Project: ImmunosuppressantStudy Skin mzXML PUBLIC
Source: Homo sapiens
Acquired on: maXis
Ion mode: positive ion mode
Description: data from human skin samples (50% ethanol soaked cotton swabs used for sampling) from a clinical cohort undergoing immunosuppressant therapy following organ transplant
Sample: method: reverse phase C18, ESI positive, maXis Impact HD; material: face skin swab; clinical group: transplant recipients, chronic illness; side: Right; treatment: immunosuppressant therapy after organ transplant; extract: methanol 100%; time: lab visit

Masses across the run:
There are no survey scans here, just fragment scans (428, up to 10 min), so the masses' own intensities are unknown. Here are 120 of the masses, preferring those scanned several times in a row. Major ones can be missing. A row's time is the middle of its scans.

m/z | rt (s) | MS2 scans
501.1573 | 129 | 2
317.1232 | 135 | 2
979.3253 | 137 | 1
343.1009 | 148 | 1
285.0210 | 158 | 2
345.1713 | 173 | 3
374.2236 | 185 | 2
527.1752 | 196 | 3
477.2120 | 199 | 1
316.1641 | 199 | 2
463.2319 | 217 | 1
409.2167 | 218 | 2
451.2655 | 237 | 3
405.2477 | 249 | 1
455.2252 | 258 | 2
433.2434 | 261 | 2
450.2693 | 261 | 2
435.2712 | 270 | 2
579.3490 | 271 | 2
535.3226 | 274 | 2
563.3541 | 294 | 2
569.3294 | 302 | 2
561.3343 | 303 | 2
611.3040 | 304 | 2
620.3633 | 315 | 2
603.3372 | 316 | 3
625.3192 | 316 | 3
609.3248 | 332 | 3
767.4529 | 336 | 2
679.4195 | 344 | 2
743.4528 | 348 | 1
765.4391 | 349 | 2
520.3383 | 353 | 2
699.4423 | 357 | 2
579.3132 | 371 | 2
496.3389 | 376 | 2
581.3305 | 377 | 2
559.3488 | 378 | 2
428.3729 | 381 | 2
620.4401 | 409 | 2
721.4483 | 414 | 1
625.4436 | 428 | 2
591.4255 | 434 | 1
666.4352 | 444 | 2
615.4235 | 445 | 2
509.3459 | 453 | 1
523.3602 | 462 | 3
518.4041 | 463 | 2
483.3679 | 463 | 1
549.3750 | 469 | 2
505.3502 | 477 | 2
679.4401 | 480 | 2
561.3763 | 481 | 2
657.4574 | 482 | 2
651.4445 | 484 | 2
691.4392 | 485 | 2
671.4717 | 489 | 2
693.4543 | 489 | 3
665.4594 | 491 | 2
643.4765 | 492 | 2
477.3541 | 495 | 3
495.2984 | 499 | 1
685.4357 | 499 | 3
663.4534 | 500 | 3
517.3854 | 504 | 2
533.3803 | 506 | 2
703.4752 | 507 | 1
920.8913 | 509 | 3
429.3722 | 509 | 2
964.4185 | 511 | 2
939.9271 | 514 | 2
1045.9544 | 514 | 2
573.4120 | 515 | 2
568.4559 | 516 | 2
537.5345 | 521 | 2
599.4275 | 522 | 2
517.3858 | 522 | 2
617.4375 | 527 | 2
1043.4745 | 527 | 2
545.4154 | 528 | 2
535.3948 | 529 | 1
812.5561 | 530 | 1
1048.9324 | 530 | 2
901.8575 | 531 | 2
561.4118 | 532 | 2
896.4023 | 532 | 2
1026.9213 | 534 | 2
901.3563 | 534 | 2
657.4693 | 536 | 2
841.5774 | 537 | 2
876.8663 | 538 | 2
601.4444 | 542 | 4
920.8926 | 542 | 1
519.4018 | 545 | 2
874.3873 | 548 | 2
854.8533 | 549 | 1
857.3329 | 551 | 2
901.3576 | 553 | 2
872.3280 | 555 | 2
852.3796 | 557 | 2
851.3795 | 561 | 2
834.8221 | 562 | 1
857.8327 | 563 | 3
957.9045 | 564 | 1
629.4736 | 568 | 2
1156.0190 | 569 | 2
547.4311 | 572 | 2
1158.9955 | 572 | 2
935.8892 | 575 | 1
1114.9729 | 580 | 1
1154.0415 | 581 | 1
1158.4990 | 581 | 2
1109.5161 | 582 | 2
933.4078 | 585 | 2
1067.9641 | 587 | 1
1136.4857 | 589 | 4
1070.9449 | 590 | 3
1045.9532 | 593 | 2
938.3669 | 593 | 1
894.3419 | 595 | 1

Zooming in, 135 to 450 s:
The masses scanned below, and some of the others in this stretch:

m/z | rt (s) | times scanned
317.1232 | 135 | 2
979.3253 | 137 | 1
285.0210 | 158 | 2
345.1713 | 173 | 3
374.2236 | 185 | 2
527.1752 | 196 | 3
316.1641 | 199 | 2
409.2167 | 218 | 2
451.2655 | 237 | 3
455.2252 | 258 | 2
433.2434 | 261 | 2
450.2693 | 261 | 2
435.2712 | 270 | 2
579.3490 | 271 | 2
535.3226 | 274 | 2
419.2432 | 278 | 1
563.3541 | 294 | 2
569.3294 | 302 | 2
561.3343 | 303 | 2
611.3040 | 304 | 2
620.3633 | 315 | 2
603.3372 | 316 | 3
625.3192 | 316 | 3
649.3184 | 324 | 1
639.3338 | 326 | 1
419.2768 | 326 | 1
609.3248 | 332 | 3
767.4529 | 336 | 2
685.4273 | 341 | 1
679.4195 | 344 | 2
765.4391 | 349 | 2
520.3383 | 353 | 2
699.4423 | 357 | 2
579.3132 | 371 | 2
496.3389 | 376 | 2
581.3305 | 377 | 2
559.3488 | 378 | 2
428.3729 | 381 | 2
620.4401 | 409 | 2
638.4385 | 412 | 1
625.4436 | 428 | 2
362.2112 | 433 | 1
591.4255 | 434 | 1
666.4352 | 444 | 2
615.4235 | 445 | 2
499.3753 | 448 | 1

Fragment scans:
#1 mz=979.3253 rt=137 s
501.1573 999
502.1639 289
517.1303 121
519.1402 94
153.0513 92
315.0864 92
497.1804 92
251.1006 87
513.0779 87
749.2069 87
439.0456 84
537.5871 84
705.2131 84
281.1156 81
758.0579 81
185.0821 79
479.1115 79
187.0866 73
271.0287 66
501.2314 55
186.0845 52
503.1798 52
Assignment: Ion formula C40H60NaO26+; adduct and structure open. A better scan would help confirm this. (p = 0.95).
Fragment ions:
749.2069 C29H42NaO21+
705.2131 C26H41O22+
315.0864 C17H15O6+
185.0821 C9H13O4+
153.0513 C6H10NaO3+

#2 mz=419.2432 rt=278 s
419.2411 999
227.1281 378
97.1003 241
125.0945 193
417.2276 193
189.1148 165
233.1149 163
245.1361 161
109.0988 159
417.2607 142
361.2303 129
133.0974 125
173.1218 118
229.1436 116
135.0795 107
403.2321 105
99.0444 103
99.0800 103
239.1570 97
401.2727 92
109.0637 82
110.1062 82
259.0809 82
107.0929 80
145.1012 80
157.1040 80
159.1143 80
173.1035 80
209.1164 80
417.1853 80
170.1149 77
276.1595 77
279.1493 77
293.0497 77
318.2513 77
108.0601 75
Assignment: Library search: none. No formula scored well. Fragments with one fitting formula: 145.1012 C11H13+, 99.0444 C5H7O2+, 97.1003 C7H13+.

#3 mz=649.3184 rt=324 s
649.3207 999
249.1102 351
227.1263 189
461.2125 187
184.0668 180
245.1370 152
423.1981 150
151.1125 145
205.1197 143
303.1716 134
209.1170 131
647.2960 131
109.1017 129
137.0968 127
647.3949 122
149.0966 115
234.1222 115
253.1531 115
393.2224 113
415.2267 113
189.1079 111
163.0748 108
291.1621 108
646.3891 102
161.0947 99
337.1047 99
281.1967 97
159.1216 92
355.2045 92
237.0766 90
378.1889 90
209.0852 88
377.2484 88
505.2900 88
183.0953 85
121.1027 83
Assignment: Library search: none. No formula scored well. Fragments with one fitting formula: 151.1125 C10H15O+, 149.0966 C10H13O+, 137.0968 C9H13O+, 109.1017 C8H13+.

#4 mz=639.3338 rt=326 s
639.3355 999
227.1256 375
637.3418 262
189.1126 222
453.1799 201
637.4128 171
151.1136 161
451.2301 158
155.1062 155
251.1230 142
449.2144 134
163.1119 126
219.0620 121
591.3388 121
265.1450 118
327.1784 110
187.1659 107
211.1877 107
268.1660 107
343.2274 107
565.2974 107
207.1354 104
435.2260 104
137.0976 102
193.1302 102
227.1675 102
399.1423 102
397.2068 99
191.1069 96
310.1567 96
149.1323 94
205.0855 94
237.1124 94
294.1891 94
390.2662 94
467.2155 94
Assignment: Best ion formula, uncertain: C31H52NaO12+.
Fragment ions:
639.3355 precursor
467.2155 C20H35O12+ (C11H17Na lost)
449.2144 C22H34NaO8+ (C9H18O4 lost)
397.2068 C17H33O10+
343.2274 C22H31O3+
310.1567 C20H22O3+•
265.1450 C15H21O4+
237.1124 C13H17O4+
227.1256 C10H20NaO4+
219.0620 C10H12NaO4+
207.1354 C11H20NaO2+
205.0855 C12H13O3+
191.1069 C12H15O2+
189.1126 C9H17O4+
163.1119 C11H15O+
155.1062 C9H15O2+
149.1323 C11H17+

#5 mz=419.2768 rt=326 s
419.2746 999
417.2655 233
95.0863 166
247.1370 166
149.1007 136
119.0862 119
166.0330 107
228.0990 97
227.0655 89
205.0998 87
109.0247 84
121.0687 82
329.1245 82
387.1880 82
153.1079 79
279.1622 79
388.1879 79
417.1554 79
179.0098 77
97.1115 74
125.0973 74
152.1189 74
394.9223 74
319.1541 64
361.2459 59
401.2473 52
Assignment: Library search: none. No formula scored well. Fragments with one fitting formula: 119.0862 C9H11+, 95.0863 C7H11+.

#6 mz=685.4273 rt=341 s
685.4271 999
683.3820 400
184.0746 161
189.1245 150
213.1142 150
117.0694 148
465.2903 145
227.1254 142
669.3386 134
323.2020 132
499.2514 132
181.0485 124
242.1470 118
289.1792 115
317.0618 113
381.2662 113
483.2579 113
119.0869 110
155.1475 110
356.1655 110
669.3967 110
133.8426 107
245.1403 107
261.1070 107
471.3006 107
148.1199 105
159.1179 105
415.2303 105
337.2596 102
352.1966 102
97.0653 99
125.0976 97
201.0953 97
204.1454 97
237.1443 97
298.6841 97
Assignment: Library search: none. No formula scored well. Fragments with one fitting formula: 159.1179 C12H15+, 117.0694 C9H9+, 97.0653 C6H9O+.

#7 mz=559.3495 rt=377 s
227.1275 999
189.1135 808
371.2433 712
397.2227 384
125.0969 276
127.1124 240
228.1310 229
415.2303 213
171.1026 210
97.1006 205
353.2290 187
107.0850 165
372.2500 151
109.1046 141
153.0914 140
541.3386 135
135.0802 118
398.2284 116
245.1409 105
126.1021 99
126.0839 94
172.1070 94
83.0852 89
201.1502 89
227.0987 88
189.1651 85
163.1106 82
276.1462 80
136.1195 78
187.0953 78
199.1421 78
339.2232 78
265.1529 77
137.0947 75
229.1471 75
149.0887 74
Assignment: Best ion formula, uncertain: C29H51O10+.
Fragment ions:
541.3386 C29H49O9+ (H2O lost)
415.2303 C21H35O8+ (C8H16O2 lost)
397.2227 C21H33O7+ (C8H18O3 lost)
371.2433 C20H35O6+ (C9H16O4 lost)
227.1275 C12H19O4+
171.1026 C9H15O3+
153.0914 C9H13O2+
135.0802 C9H11O+
127.1124 C8H15O+
125.0969 C8H13O+
107.0850 C8H11+
97.1006 C7H13+
83.0852 C6H11+

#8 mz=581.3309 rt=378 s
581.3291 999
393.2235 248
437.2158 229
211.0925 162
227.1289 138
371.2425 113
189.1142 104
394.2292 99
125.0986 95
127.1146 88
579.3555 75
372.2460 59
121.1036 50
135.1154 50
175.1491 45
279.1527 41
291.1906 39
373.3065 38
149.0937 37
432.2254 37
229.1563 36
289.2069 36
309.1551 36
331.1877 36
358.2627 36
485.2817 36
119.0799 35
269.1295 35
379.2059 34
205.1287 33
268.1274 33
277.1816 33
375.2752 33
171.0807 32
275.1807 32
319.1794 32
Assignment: Best ion formula, uncertain: C29H50NaO10+.
Fragment ions:
581.3291 precursor
437.2158 C21H34NaO8+ (C8H16O2 lost)
393.2235 C20H34NaO6+ (C9H16O4 lost)
375.2752 C20H39O6+
373.3065 C23H42NaO2+
331.1877 C18H28NaO4+
309.1551 C13H25O8+
277.1816 C17H25O3+
275.1807 C21H23+
229.1563 C14H22NaO+
227.1289 C12H19O4+
175.1491 C13H19+
171.0807 C12H11O+
149.0937 C8H14NaO+

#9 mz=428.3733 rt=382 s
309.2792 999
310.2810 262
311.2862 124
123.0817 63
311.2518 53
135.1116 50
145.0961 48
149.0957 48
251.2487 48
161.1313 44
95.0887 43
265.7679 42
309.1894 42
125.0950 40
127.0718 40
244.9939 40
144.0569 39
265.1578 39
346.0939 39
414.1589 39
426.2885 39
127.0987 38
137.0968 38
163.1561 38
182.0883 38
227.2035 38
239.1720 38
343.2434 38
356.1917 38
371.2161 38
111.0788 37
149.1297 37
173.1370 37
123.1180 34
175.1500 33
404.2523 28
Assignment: Ion formula C25H50NO4+; adduct and structure open. (p = 0.99).
Fragment ions:
309.2792 C20H37O2+ (C5H13NO2 lost)
149.0957 C10H13O+

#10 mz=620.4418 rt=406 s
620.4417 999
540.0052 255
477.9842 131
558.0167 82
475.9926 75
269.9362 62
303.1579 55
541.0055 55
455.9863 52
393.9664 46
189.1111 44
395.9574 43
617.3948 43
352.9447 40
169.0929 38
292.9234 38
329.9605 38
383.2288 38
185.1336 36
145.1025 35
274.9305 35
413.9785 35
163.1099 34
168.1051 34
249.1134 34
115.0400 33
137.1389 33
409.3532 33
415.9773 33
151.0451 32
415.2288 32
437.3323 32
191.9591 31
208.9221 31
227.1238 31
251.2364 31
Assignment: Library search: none. No formula scored well. Fragments with one fitting formula: 115.0400 C5H7O3+.

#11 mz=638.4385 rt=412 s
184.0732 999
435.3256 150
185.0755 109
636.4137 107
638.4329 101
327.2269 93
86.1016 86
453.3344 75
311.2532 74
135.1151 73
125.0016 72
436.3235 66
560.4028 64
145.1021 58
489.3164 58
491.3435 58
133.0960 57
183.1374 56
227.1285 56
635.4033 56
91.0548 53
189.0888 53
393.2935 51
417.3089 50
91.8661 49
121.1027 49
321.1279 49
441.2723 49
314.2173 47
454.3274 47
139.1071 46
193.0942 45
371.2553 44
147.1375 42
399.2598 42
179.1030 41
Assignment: Ion formula C32H65NO9P+; adduct and structure open. (p = 0.92). Likely class: Glycerophospholipids.
Fragment ions:
638.4329 precursor
489.3164 C22H50O9P+ (C10H15N lost)
454.3274 C22H49NO6P+ (C10H16O3 lost)
453.3344 C23H50O6P+ (C9H15NO3 lost)
435.3256 C23H48O5P+
371.2553 C17H40O6P+
227.1285 C12H19O4+
184.0732 C5H15NO4P+
183.1374 C11H19O2+
147.1375 C8H19O2+
145.1021 C11H13+
91.0548 C7H7+

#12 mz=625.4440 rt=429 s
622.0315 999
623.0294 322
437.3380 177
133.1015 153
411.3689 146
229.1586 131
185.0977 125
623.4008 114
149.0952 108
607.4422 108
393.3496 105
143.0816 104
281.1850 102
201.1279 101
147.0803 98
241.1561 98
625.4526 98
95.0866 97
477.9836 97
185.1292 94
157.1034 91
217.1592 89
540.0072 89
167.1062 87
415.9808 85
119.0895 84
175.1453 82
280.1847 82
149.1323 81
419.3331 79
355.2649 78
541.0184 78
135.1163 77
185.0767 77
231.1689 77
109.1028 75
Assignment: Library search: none. No formula scored well. Fragments with one fitting formula: 149.1323 C11H17+, 143.0816 C6H11N2O2+, 135.1163 C10H15+, 133.1015 C10H13+.

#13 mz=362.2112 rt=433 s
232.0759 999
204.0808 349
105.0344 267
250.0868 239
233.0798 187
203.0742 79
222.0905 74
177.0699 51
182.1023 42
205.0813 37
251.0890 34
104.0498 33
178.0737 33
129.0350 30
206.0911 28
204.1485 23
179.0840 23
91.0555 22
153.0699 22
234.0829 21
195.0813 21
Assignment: [M+H]+ of C24H27NO2. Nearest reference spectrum Octocrylene, CCCCC(CC)COC(=O)C(C#N)=C(c1ccccc1)c1ccccc1; the fit is partial, so an isomer is as likely. Compound class: Benzenoids / Benzene and substituted derivatives.
Fragment ions:
250.0868 C16H12NO2+ (C8H16 lost)
232.0759 C16H10NO+ (C8H18O lost)
204.0808 C15H10N+ (C9H18O2 lost)
177.0699 C14H9+ (C10H19NO2 lost)
105.0344 C7H5O+
104.0498 C7H6N+

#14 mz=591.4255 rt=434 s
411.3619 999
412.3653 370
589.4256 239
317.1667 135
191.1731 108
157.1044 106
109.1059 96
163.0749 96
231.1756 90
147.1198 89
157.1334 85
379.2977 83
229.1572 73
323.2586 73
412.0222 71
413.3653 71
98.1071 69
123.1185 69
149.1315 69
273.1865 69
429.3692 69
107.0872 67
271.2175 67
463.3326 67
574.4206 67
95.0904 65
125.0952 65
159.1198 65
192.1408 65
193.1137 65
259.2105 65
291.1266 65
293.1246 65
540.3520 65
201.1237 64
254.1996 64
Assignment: Ion formula C35H59O7+; adduct and structure open. (p = 0.96).
Fragment ions:
411.3619 C29H47O+ (C6H12O6 lost)
323.2586 C20H35O3+
273.1865 C18H25O2+
231.1756 C16H23O+
163.0749 C10H11O2+
149.1315 C11H17+
125.0952 C8H13O+

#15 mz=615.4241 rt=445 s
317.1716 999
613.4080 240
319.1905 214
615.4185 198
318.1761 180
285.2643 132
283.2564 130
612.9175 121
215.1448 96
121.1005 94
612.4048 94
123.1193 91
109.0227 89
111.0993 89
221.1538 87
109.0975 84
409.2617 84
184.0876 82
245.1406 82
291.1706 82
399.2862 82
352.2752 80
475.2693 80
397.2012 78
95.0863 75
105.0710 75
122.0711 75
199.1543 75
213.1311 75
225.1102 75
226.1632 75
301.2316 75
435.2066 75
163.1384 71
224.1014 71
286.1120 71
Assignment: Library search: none. No formula scored well. Fragments with one fitting formula: 122.0711 C6H8N3+, 121.1005 C9H13+, 105.0710 C8H9+, 95.0863 C7H11+.

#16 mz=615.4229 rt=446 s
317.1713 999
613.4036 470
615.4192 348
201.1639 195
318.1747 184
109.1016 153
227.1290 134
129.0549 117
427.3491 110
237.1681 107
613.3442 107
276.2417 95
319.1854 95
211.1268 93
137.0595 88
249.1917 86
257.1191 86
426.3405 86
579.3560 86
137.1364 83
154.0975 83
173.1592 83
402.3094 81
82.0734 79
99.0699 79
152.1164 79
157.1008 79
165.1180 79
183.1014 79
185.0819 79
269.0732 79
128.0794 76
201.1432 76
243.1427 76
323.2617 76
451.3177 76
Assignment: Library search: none. No formula scored well. Fragments with one fitting formula: 157.1008 C12H13+, 109.1016 C8H13+.

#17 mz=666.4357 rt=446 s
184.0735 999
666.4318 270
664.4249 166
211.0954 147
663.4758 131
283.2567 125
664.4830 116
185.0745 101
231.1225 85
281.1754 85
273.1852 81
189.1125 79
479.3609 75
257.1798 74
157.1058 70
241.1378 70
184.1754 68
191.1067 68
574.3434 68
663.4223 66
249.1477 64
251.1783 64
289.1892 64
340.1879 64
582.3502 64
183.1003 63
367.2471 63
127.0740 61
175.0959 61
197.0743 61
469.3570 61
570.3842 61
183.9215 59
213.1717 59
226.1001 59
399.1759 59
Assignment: Best ion formula, uncertain: C33H65NO10P+. A better scan would help confirm this. (p = 0.77).
Fragment ions:
399.1759 C16H32O9P+
367.2471 C21H35O5+
340.1879 C14H31NO6P+
281.1754 C16H25O4+
273.1852 C18H25O2+
249.1477 C15H21O3+
231.1225 C11H19O5+
211.0954 C11H15O4+
191.1067 C12H15O2+
189.1125 C9H17O4+
184.0735 C5H15NO4P+
175.0959 C8H15O4+

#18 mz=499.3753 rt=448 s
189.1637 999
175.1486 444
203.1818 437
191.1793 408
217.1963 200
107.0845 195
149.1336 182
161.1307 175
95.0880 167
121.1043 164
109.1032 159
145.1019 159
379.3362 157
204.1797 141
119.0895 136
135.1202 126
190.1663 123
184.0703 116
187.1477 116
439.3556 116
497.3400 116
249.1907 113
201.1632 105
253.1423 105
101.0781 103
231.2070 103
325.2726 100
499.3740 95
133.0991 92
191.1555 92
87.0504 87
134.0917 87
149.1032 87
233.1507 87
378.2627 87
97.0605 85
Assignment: Ion formula C32H51O4+; adduct and structure open. (p = 1.00). Likely class: Prenol lipids.
Fragment ions:
499.3740 precursor
439.3556 C30H47O2+ (C2H4O2 lost)
379.3362 C28H43+ (C4H8O4 lost)
325.2726 C20H37O3+ (C12H14O lost)
253.1423 C14H21O4+
217.1963 C16H25+
201.1632 C15H21+
191.1793 C14H23+
189.1637 C14H21+
187.1477 C14H19+
175.1486 C13H19+
149.1336 C11H17+
145.1019 C11H13+
107.0845 C8H11+

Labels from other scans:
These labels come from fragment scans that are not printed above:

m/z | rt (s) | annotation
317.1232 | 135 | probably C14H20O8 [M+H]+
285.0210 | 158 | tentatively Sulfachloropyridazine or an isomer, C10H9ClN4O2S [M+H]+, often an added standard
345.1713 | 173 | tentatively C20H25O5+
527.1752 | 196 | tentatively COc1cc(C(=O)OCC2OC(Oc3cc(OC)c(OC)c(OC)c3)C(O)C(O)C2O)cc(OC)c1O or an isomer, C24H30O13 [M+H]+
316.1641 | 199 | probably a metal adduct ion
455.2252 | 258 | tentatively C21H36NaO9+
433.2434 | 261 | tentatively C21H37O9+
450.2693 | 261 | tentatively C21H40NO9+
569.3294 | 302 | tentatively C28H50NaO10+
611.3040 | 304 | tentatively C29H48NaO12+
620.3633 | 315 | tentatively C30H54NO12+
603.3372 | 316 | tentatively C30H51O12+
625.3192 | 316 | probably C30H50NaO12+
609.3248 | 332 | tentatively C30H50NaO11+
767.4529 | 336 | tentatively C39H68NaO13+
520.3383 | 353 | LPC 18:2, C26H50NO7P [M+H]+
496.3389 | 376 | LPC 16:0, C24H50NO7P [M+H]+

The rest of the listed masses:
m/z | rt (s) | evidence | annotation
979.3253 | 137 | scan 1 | probably C40H60NaO26+
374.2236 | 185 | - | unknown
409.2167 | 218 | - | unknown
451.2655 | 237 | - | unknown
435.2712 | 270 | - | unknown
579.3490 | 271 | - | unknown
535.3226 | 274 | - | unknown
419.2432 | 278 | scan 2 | unknown
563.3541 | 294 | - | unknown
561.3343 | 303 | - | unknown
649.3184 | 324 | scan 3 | unknown
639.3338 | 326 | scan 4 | tentatively C31H52NaO12+
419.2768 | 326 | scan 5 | unknown
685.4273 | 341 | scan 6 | unknown
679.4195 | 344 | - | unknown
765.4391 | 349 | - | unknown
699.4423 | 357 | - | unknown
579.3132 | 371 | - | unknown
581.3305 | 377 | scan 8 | tentatively C29H50NaO10+
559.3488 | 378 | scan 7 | tentatively C29H51O10+
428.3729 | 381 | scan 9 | C25H50NO4+
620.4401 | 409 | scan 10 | unknown
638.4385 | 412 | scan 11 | C32H65NO9P+
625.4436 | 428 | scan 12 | unknown
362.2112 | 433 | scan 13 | tentatively Octocrylene or an isomer, C24H27NO2 [M+H]+, usually a lab contaminant
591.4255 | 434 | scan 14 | C35H59O7+
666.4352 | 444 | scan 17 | tentatively C33H65NO10P+
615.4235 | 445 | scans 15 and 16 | unknown
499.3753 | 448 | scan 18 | C32H51O4+